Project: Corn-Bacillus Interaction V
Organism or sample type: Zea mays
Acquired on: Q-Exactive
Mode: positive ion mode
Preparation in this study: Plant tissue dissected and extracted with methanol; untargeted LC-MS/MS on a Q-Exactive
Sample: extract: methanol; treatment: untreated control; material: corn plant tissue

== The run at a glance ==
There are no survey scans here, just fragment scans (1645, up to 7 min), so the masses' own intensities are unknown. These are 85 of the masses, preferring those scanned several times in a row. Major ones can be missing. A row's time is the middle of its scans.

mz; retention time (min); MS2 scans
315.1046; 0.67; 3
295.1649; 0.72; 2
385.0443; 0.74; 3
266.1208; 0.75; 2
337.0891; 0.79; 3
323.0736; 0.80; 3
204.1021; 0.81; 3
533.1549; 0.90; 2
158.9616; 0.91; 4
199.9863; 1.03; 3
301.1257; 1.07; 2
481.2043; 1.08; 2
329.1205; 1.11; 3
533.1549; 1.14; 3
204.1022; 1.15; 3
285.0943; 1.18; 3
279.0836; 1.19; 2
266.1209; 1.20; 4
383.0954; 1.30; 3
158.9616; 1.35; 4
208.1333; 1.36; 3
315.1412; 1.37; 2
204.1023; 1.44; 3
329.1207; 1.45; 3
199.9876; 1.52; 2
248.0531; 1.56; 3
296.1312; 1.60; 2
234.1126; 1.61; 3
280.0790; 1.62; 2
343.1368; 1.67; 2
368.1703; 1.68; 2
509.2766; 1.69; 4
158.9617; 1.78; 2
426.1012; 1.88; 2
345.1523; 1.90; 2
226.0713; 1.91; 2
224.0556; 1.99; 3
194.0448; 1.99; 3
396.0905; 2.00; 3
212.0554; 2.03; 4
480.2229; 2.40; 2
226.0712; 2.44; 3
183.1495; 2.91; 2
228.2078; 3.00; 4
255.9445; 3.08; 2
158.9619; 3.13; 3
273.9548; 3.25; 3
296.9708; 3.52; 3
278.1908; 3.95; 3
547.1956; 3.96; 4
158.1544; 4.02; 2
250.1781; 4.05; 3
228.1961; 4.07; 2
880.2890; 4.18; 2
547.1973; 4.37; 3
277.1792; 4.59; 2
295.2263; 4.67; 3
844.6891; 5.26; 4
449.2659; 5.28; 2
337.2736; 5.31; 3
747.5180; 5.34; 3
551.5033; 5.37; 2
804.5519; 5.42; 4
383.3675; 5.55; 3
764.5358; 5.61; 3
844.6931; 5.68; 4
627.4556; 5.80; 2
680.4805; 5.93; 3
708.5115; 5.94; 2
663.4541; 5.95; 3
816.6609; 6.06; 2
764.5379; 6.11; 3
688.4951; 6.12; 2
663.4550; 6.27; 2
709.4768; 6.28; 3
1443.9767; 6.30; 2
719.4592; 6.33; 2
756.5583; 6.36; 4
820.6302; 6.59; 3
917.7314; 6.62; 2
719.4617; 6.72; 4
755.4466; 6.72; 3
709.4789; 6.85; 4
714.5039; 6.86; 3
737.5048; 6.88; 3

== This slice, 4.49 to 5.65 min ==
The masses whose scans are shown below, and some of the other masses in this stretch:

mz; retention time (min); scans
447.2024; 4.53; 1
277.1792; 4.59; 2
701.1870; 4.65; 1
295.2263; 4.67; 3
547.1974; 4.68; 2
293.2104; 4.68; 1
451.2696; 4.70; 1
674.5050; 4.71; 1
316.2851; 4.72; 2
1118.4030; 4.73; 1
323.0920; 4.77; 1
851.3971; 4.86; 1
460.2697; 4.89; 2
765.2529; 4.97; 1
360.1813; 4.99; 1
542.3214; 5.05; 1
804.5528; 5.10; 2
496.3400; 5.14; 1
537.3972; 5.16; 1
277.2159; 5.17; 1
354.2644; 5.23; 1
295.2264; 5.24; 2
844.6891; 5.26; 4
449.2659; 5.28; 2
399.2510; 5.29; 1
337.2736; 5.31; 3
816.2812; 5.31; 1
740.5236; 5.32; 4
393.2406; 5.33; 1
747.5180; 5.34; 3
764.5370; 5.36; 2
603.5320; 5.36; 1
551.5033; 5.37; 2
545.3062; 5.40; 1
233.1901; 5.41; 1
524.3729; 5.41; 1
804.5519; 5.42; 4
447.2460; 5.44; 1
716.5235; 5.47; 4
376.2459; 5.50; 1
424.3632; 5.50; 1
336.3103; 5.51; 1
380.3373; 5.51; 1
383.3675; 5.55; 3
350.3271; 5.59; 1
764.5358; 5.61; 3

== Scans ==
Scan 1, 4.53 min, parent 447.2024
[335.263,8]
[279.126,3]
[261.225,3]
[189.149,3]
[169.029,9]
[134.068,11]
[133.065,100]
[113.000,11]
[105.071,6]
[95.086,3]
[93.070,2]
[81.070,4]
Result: C24H31O8+; most likely C24H30O8 as [M+H]+. No structure assigned. A better scan would help confirm this. (p = 0.72).
Fragment ions: 133.065 C9H9O+; 105.071 C8H9+

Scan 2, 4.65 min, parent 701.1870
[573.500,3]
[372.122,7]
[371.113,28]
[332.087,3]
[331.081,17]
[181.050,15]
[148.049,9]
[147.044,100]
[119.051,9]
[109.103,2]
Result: Best formula C27H30F2N6O14 as [M+H]+; not identified further.
Fragment ions: 181.050 C9H9O4+; 147.044 C9H7O2+; 119.051 C5H8FO2+

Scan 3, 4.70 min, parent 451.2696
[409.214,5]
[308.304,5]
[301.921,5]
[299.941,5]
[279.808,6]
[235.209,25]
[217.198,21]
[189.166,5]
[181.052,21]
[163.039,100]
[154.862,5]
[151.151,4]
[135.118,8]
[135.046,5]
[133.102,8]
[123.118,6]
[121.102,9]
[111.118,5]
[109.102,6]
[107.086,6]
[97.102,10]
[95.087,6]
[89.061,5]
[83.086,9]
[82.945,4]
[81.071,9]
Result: Low-mass fragments fit 133.102 C10H13+, 109.102 C8H13+, 107.086 C8H11+, 97.102 C7H13+, 83.086 C6H11+, 81.071 C6H9+.

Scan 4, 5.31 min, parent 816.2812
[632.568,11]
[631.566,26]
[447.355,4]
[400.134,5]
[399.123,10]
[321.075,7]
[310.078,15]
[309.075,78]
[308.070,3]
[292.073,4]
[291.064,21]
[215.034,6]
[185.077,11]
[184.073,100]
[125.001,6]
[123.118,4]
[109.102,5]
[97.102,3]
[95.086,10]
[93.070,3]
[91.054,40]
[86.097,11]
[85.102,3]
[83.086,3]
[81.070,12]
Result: Low-mass fragments fit 95.086 C7H11+, 91.054 C7H7+, 86.097 C5H12N+, 81.070 C6H9+. Possible markers: 91.054 (benzyl or tropylium).

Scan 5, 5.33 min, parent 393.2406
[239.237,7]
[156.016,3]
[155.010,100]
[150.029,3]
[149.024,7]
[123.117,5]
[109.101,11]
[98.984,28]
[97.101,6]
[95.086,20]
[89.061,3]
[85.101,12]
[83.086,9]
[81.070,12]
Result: The ion is C19H38O6P+. (p = 0.99). Likely class: Glycerophospholipids.
Fragment ions: 239.237 C16H31O+ (C3H7O5P lost); 155.010 C3H8O5P+; 149.024 C8H5O3+; 123.117 C9H15+; 109.101 C8H13+; 98.984 H4O4P+; 97.101 C7H13+; 95.086 C7H11+; 85.101 C6H13+; 83.086 C6H11+; 81.070 C6H9+

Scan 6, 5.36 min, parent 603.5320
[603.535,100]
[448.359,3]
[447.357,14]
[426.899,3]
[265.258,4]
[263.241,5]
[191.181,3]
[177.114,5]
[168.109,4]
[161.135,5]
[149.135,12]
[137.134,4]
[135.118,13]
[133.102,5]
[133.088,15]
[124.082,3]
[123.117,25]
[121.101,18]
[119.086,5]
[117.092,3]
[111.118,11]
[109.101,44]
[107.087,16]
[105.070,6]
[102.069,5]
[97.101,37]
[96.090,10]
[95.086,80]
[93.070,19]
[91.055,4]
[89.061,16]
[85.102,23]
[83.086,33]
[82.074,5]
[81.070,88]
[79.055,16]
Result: C39H71O4+; most likely C39H72O5 as [M+H-H2O]+. No structure assigned. (p = 0.85). Likely class: Glycerolipids.
Fragment ions: 603.535 precursor; 123.117 C9H15+; 121.101 C9H13+; 119.086 C9H11+; 109.101 C8H13+; 105.070 C8H9+; 97.101 C7H13+; 95.086 C7H11+; 93.070 C7H9+; 91.055 C7H7+; 85.102 C6H13+; 83.086 C6H11+; 81.070 C6H9+; 79.055 C6H7+

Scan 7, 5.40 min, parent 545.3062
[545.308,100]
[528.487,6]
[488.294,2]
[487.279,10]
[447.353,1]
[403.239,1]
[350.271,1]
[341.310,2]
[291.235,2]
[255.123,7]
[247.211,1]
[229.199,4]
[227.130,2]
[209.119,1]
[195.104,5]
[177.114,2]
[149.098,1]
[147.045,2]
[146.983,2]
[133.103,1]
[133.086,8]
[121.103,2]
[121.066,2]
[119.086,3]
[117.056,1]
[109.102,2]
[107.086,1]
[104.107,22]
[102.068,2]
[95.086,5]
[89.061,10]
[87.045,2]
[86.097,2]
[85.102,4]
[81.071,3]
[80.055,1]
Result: Low-mass fragments fit 121.066 C8H9O+, 119.086 C9H11+, 107.086 C8H11+, 104.107 C5H14NO+, 95.086 C7H11+, 89.061 C4H9O2+, 87.045 C4H7O2+, 86.097 C5H12N+, 85.102 C6H13+, 81.071 C6H9+. Possible markers: 104.107 (choline), 89.061 (polyethylene glycol unit).

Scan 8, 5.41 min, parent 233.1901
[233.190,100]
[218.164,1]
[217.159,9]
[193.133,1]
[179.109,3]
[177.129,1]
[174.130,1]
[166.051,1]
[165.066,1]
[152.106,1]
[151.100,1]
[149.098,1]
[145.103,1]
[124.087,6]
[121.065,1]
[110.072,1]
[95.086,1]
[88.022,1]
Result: Ion formula probably C16H25O+.

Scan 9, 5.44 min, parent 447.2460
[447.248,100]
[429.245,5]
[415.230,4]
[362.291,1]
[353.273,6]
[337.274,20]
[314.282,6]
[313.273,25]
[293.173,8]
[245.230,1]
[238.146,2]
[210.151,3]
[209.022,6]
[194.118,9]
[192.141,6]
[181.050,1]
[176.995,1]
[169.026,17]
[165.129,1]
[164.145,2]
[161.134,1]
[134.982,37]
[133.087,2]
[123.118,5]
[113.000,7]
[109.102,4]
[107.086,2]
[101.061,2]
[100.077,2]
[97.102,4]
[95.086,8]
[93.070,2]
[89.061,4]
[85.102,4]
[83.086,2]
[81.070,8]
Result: Tentatively CCCCCCCCCCCCCCCC(=O)OCC(O)COP(=O)(O)OC or a related isomer (C20H41O7P, [M+Na]+). (p = 0.51). Likely class: Glycerophospholipids.
Chance of each structure for C20H41O7P [M+Na]+: CCCCCCCCCCCCCCCC(=O)OCC(O)COP(=O)(O)OC (0.41); CCCCCCCCCCCCCCCC(=O)OC(CO)COP(=O)(O)OC (in silico) (0.03); something else (0.56)
Fragment ions: 447.248 precursor; 313.273 C19H37O3+ (CH4NaO4P lost); 134.982 CH5NaO4P+; 107.086 C8H11+; 101.061 C5H9O2+; 97.102 C7H13+; 95.086 C7H11+; 93.070 C7H9+; 89.061 C4H9O2+; 85.102 C6H13+; 83.086 C6H11+; 81.070 C6H9+

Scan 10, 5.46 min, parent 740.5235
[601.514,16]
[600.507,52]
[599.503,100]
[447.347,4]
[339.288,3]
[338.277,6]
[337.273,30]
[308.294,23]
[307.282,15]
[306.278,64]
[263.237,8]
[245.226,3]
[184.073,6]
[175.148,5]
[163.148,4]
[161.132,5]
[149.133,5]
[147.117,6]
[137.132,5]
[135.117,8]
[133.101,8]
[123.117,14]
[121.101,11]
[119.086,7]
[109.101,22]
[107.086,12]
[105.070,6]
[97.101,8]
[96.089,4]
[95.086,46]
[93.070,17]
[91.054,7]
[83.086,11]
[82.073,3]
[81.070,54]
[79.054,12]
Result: The ion is C41H75NO8P+. (p = 1.00).
Fragment ions: 599.503 C39H67O4+ (C2H8NO4P lost); 447.347 C28H47O4+; 337.273 C21H37O3+; 308.294 C20H38NO+; 306.278 C20H36NO+; 263.237 C18H31O+; 184.073 C5H15NO4P+; 175.148 C13H19+; 163.148 C12H19+; 161.132 C12H17+; 149.133 C11H17+; 147.117 C11H15+; 137.132 C10H17+; 135.117 C10H15+; 133.101 C10H13+; 123.117 C9H15+; 121.101 C9H13+; 119.086 C9H11+; 109.101 C8H13+; 107.086 C8H11+; 105.070 C8H9+; 97.101 C7H13+; 95.086 C7H11+; 93.070 C7H9+; 91.054 C7H7+; 83.086 C6H11+; 81.070 C6H9+; 79.054 C6H7+

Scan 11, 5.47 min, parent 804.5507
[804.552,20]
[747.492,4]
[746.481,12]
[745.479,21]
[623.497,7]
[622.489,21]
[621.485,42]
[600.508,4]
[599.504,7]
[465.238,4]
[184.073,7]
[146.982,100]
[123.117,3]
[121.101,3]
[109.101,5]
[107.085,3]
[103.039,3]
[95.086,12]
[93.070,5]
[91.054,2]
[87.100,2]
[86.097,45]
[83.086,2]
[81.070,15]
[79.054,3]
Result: A weak lead: PC 36:4, C44H80NO8P, [M+Na]+. (p = 0.60).
Fragment ions: 804.552 precursor; 747.492 C41H73NaO8P+ (C3H7N lost); 745.479 C41H71NaO8P+ (C3H9N lost); 146.982 C2H5NaO4P+; 109.101 C8H13+; 95.086 C7H11+; 93.070 C7H9+; 86.097 C5H12N+; 81.070 C6H9+

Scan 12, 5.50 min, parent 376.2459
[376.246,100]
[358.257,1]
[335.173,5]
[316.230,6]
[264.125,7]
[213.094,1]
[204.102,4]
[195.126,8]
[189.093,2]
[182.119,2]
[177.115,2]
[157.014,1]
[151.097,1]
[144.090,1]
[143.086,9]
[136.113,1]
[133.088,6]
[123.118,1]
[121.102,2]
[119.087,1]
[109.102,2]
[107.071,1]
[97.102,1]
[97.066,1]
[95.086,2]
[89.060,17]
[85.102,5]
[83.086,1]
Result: C20H35NNaO4+; most likely C20H35NO4 as [M+Na]+. No structure assigned. (p = 0.80).
Fragment ions: 376.246 precursor; 204.102 C12H14NO2+; 195.126 C11H17NO2+•; 151.097 C6H15O4+; 143.086 C11H11+; 136.113 C9H14N+; 123.118 C9H15+; 121.102 C9H13+; 109.102 C8H13+; 107.071 C4H11O3+; 97.102 C7H13+; 97.066 C6H9O+; 95.086 C7H11+; 85.102 C6H13+; 83.086 C6H11+

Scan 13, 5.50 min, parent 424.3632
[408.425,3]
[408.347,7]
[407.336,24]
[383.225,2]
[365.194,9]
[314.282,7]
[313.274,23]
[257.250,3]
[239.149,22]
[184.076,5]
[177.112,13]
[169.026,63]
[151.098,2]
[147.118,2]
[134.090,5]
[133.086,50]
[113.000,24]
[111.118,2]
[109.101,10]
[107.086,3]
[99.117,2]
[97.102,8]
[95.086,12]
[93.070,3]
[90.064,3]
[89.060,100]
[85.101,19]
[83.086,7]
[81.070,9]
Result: [M+NH4]+ of C22H46O6; probably Laureth-5, CCCCCCCCCCCCOCCOCCOCCOCCOCCO or a near isomer. (p = 0.75).
Fragment ions: 407.336 C22H47O6+ (NH3 lost); 313.274 C19H37O3+; 239.149 C10H23O6+ (C12H27N lost); 109.101 C8H13+; 95.086 C7H11+; 85.101 C6H13+; 83.086 C6H11+; 81.070 C6H9+

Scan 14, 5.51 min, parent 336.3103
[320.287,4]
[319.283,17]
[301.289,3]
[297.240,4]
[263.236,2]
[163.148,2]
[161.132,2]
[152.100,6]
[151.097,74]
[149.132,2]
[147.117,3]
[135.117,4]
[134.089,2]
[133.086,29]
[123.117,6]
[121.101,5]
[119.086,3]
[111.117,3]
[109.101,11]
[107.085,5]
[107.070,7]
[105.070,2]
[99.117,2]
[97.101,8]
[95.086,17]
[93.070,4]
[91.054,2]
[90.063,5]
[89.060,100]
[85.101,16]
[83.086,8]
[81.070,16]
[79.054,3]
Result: Tentatively Triethylene Glycol Monododecyl Ether, CCCCCCCCCCCCOCCOCCOCCO or a related isomer (C18H38O4, [M+NH4]+). (p = 0.69).
Fragment ions: 319.283 C18H39O4+ (NH3 lost); 151.097 C6H15O4+ (C12H27N lost); 135.117 C10H15+; 123.117 C9H15+; 121.101 C9H13+; 109.101 C8H13+; 107.085 C8H11+; 107.070 C4H11O3+; 97.101 C7H13+; 95.086 C7H11+; 93.070 C7H9+; 85.101 C6H13+; 83.086 C6H11+; 81.070 C6H9+

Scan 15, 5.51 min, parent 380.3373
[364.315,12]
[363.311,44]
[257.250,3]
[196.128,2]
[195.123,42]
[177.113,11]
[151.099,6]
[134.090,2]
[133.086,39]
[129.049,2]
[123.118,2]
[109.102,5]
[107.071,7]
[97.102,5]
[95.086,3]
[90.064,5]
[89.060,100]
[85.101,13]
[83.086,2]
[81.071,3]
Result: [M+NH4]+ of C20H42O5; probably 3,6,9,12-Tetraoxatetracosan-1-ol, CCCCCCCCCCCCOCCOCCOCCOCCO or a near isomer. (p = 0.82).
Fragment ions: 363.311 C20H43O5+ (NH3 lost); 195.123 C8H19O5+ (C12H27N lost); 109.102 C8H13+; 97.102 C7H13+; 85.101 C6H13+

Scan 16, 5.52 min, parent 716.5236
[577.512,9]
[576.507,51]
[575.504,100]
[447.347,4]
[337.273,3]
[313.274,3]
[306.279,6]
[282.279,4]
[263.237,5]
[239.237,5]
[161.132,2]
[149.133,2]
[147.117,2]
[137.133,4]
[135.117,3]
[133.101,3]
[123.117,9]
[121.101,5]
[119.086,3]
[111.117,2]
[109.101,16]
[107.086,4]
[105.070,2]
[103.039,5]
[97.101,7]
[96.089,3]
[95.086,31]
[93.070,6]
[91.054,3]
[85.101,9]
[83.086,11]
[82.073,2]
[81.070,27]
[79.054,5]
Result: Fragments are those of a phosphatidylethanolamine. Mass fits PE 34:2, C39H74NO8P, as [M+H]+. Sum composition; the individual chains are not resolved.
Fragment ions: 575.504 C37H67O4+ (C2H8NO4P lost); 447.347 C28H47O4+; 306.279 C20H36NO+; 263.237 C18H31O+; 239.237 C16H31O+; 137.133 C10H17+; 123.117 C9H15+; 121.101 C9H13+; 109.101 C8H13+; 107.086 C8H11+; 103.039 C4H7O3+; 97.101 C7H13+; 95.086 C7H11+; 93.070 C7H9+; 85.101 C6H13+; 83.086 C6H11+; 81.070 C6H9+; 79.054 C6H7+

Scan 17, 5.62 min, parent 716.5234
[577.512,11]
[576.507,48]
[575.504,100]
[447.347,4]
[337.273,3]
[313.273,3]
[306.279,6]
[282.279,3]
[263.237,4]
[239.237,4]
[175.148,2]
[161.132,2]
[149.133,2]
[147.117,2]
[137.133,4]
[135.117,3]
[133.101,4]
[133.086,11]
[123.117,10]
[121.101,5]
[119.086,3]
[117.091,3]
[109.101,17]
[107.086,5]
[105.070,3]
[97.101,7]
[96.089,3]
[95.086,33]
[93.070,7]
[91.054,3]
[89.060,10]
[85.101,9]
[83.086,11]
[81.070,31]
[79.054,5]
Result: [M+H]+ of PE 34:2, C39H74NO8P (rule-based lipid annotation). Sum composition; the individual chains are not resolved.
Fragment ions: 575.504 C37H67O4+ (C2H8NO4P lost); 306.279 C20H36NO+; 239.237 C16H31O+; 133.101 C10H13+; 123.117 C9H15+; 121.101 C9H13+; 109.101 C8H13+; 107.086 C8H11+; 97.101 C7H13+; 95.086 C7H11+; 93.070 C7H9+; 85.101 C6H13+; 83.086 C6H11+; 81.070 C6H9+; 79.054 C6H7+

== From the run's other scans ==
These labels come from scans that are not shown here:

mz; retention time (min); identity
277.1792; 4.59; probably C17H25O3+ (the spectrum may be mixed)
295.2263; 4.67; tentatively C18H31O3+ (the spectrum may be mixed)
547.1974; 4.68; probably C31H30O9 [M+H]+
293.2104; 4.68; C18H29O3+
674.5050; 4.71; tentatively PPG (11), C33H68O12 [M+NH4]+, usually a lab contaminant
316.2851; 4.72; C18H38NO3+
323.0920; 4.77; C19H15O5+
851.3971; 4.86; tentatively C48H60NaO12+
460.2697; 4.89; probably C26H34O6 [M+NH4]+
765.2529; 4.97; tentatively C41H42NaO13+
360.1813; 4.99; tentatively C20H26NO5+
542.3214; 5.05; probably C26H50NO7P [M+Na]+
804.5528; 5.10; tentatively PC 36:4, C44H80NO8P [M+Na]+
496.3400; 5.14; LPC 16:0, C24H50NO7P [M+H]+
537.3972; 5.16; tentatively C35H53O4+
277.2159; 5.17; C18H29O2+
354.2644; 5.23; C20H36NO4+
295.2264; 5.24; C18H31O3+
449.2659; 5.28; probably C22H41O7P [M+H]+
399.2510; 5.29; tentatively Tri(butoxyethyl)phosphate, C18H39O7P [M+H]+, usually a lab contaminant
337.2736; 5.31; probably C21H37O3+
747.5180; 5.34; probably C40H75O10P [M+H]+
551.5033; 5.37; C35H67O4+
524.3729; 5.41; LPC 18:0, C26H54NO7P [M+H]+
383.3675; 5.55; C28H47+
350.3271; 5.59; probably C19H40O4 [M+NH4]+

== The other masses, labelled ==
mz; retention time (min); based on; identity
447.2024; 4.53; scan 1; probably C24H30O8 [M+H]+
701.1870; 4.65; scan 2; probably C27H30F2N6O14 [M+H]+
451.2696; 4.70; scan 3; unknown
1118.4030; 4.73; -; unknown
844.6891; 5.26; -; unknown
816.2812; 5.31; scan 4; unknown
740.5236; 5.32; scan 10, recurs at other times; C41H75NO8P+ (perhaps background, or a peak's tail)
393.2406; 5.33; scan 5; C19H38O6P+
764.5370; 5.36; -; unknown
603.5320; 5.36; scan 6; probably C39H72O5 [M+H-H2O]+
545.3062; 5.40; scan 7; unknown
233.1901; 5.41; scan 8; tentatively C16H25O+
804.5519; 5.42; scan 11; tentatively PC 36:4, C44H80NO8P [M+Na]+
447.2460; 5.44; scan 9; tentatively CCCCCCCCCCCCCCCC(=O)OCC(O)COP(=O)(O)OC or an isomer, C20H41O7P [M+Na]+
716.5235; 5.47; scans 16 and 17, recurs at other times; PE 34:2, C39H74NO8P [M+H]+ (perhaps background, or a peak's tail)
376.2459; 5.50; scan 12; probably C20H35NO4 [M+Na]+
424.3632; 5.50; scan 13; likely Laureth-5 or an isomer, C22H46O6 [M+NH4]+, usually a lab contaminant
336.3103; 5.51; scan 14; tentatively Triethylene Glycol Monododecyl Ether or an isomer, C18H38O4 [M+NH4]+, usually a lab contaminant
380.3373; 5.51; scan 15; likely 3,6,9,12-Tetraoxatetracosan-1-ol or an isomer, C20H42O5 [M+NH4]+, usually a lab contaminant
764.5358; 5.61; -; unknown